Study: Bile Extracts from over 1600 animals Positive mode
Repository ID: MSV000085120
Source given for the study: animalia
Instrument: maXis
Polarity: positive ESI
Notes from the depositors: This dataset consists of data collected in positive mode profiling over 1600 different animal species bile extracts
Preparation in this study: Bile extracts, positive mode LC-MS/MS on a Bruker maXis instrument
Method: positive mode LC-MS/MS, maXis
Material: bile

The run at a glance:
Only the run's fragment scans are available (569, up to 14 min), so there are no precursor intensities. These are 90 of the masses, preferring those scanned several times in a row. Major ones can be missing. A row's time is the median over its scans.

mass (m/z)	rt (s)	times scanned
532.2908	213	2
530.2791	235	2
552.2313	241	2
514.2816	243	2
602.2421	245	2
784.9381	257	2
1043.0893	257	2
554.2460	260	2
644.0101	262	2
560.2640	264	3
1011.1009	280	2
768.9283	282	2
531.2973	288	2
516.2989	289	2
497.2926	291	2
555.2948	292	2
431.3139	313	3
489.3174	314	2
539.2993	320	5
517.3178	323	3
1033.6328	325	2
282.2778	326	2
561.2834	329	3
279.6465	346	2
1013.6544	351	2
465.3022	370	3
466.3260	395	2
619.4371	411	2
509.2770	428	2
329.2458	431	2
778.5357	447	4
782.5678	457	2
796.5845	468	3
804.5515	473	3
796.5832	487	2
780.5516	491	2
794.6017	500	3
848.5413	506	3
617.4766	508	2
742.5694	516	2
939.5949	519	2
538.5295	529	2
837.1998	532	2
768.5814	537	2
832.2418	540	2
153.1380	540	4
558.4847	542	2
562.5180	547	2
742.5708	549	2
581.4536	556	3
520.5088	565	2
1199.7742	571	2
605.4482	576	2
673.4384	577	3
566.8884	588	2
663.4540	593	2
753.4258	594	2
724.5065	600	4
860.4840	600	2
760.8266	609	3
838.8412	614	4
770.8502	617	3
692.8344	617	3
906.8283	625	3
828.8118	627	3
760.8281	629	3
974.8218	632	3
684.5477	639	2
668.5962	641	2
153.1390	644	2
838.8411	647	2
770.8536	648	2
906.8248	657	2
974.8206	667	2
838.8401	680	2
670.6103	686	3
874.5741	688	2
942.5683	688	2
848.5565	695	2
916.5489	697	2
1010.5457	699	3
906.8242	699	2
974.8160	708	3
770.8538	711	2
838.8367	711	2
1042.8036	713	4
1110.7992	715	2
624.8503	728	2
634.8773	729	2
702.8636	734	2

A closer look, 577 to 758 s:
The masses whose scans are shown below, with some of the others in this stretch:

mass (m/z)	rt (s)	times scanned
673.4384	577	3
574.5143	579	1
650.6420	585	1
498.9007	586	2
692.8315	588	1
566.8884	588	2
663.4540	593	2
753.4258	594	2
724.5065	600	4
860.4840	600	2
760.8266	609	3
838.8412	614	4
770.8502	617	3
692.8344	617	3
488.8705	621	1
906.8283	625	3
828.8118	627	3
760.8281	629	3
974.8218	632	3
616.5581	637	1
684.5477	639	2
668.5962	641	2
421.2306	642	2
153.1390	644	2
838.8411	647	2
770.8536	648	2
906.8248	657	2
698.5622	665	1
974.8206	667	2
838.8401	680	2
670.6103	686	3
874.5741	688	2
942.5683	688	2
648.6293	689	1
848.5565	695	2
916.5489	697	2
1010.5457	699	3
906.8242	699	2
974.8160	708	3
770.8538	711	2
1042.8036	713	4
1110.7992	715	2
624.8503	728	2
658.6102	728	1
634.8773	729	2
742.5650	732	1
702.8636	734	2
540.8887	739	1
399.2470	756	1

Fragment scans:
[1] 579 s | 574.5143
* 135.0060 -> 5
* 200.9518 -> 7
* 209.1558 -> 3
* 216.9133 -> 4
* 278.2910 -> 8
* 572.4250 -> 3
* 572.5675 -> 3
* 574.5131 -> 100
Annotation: Composition C35H69NNaO3+; not identified further. This ion alone may not settle the call.

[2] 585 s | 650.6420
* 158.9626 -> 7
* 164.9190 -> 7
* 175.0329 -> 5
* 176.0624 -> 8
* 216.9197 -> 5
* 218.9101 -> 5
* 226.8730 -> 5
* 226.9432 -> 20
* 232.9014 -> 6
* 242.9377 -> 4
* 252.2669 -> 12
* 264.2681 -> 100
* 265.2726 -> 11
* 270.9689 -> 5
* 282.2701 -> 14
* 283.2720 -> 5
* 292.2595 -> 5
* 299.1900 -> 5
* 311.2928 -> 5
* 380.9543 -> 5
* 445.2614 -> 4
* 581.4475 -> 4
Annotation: Likely the lipid Cer 42:1;O2 (C42H83NO3, [M+H]+).
Annotated peaks: m/z 311.2928 C20H39O2+; m/z 264.2681 C18H34N+; m/z 252.2669 C17H34N+

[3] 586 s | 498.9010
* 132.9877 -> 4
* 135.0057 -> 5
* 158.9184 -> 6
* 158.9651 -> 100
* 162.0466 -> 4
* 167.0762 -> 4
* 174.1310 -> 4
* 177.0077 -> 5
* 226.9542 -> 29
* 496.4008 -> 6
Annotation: Likely salt cluster ion. A better scan would help confirm this.

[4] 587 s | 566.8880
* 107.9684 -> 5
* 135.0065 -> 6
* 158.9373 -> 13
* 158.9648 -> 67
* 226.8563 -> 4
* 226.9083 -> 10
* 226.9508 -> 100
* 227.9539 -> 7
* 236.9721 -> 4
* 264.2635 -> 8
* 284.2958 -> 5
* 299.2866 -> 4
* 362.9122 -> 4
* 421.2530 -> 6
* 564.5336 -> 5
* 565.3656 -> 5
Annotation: Likely salt cluster ion.

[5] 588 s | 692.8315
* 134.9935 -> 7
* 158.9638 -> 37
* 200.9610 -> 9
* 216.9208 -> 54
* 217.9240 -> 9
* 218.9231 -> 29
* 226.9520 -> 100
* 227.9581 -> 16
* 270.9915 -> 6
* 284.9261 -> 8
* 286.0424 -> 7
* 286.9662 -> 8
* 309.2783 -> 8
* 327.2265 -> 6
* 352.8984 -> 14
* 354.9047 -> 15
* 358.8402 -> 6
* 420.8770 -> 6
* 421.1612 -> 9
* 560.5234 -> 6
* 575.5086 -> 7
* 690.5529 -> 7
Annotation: Likely inorganic or metal-containing ion. A better scan would help confirm this.

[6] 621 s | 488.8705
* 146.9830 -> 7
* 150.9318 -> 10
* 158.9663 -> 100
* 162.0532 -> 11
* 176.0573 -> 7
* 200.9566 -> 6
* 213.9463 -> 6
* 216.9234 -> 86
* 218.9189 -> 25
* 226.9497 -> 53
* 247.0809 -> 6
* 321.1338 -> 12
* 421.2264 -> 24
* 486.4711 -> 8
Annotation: Likely inorganic or metal-containing ion. A better scan would help confirm this.

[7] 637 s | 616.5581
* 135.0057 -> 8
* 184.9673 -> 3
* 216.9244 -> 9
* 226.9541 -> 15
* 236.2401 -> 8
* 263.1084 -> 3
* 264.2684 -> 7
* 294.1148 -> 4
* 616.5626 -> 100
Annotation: Best ion formula, uncertain: C40H74NO3+. A better scan would help confirm this.

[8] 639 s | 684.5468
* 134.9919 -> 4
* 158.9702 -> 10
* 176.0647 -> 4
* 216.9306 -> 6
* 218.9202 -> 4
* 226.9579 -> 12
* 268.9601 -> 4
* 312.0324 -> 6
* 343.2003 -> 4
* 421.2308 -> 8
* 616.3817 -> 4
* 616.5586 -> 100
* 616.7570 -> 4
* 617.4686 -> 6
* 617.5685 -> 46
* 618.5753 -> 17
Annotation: Likely inorganic or metal-containing ion.

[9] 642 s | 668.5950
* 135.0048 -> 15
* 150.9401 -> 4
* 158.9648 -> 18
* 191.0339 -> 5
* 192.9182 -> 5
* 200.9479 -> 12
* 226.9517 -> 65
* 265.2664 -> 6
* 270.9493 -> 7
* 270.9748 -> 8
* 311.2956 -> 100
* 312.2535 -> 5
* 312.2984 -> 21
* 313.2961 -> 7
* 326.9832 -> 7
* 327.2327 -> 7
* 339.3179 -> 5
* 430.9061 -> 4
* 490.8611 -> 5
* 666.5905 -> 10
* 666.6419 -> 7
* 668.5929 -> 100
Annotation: Likely inorganic or metal-containing ion.

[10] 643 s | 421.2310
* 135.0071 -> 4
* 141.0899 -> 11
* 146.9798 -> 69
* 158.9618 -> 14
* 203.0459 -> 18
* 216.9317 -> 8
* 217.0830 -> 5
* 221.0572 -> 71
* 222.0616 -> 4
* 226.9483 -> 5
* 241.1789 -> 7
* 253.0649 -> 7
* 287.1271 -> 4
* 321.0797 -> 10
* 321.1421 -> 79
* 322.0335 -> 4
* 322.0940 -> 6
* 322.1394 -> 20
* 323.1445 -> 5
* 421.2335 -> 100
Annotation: C18H39NaO7P+; most likely C18H39O7P as [M+Na]+. No structure assigned.

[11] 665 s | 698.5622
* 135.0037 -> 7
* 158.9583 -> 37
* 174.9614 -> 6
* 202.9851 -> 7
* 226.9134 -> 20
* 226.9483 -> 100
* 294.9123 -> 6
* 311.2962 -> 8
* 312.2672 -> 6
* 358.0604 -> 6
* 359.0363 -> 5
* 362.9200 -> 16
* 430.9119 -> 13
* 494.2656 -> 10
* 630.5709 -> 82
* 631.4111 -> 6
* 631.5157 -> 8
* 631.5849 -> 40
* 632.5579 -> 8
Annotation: Likely inorganic or metal-containing ion. A better scan would help confirm this.

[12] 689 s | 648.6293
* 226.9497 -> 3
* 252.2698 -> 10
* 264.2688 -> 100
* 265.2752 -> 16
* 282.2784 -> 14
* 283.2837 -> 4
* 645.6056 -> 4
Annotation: The fragments point to ceramide: Cer 18:1;O2/24:1, C42H81NO3, [M+H]+.
Annotated peaks: m/z 282.2784 C18H36NO+; m/z 264.2688 C18H34N+; m/z 252.2698 C17H34N+

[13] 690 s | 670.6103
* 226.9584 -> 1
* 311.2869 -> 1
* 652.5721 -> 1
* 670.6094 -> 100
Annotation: Comes out with scan 12, and together they fit one molecule, C42H81NO3, as [M+H]+ there and [M+Na]+ here. From this scan alone: Best ion formula, uncertain: C44H80NO3+. A better scan would help confirm this.

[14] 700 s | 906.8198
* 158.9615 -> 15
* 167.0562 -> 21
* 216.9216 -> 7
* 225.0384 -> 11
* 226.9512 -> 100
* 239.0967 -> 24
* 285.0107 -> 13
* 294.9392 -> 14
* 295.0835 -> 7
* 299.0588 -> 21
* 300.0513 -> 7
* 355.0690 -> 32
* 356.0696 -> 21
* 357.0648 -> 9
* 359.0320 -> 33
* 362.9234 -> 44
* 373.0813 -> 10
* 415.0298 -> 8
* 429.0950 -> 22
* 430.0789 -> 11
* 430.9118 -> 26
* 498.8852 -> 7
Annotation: Likely salt cluster ion. A better scan would help confirm this.

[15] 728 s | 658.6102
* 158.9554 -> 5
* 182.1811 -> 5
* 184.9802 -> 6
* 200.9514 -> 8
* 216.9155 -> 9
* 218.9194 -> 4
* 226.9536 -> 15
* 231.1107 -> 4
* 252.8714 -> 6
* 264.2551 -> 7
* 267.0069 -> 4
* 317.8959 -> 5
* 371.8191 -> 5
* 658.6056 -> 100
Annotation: Best ion formula, uncertain: C43H80NO3+. A better scan would help confirm this.

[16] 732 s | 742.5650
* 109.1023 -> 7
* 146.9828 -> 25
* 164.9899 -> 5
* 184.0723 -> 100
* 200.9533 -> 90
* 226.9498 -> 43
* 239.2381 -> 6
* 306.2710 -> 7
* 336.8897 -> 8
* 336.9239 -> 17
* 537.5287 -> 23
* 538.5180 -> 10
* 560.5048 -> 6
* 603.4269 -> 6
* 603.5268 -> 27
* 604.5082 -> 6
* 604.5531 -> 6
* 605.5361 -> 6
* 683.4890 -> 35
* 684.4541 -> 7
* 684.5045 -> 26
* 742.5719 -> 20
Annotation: Losses from the precursor: C3H9N to 683.4890. Fragments with one fitting formula: 109.1023 C8H13+.

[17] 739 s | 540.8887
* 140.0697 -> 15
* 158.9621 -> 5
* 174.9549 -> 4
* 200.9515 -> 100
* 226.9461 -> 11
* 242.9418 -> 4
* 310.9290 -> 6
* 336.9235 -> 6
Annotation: Likely inorganic or metal-containing ion.

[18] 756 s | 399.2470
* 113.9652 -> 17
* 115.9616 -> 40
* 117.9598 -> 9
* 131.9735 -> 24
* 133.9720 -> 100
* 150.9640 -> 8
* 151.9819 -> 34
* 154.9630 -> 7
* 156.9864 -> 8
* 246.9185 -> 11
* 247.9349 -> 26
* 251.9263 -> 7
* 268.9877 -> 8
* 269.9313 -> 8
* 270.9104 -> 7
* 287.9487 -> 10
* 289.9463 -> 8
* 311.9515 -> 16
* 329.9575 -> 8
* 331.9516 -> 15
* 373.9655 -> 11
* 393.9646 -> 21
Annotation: Best ion formula, uncertain: C18H40O7P+. A better scan would help confirm this. Some main peaks are unassigned, so the spectrum may be mixed.

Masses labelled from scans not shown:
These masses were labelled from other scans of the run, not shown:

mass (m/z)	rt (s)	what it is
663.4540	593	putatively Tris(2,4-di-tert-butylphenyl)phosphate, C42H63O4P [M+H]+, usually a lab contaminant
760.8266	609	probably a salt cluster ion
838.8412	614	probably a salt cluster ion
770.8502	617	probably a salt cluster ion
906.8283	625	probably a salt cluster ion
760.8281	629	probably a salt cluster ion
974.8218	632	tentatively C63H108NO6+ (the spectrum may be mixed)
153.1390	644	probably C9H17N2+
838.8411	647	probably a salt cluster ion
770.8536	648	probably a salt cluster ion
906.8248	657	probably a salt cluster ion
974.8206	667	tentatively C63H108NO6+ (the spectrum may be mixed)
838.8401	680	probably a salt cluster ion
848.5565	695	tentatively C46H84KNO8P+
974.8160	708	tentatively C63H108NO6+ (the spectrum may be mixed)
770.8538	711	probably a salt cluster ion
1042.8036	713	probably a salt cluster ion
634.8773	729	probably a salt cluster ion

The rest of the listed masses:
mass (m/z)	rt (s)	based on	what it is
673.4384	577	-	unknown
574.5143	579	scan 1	probably C35H69NNaO3+
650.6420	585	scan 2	likely Cer 42:1;O2, C42H83NO3 [M+H]+
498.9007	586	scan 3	probably a salt cluster ion
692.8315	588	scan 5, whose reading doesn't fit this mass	unknown
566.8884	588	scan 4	probably a salt cluster ion
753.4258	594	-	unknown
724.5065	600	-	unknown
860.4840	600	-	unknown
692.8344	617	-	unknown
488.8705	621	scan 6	probably an inorganic or metal-containing ion
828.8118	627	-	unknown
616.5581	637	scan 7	tentatively C40H74NO3+
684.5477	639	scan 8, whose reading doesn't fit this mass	unknown
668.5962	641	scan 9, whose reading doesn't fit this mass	unknown
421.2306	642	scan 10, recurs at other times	probably C18H39O7P [M+Na]+ (perhaps background, or a peak's tail)
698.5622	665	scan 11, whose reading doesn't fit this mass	unknown
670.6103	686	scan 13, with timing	tentatively C44H80NO3+, though it may just be [M+Na]+ of the molecule that gives 648.6293 (Cer 18:1;O2/24:1)
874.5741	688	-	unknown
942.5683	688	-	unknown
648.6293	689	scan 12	Cer 18:1;O2/24:1, C42H81NO3 [M+H]+
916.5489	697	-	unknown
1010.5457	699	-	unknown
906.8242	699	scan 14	probably a salt cluster ion
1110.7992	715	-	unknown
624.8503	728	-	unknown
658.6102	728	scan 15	tentatively C43H80NO3+
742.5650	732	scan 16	unknown
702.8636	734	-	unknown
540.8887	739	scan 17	probably an inorganic or metal-containing ion
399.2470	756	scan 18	tentatively C18H40O7P+ (the spectrum may be mixed)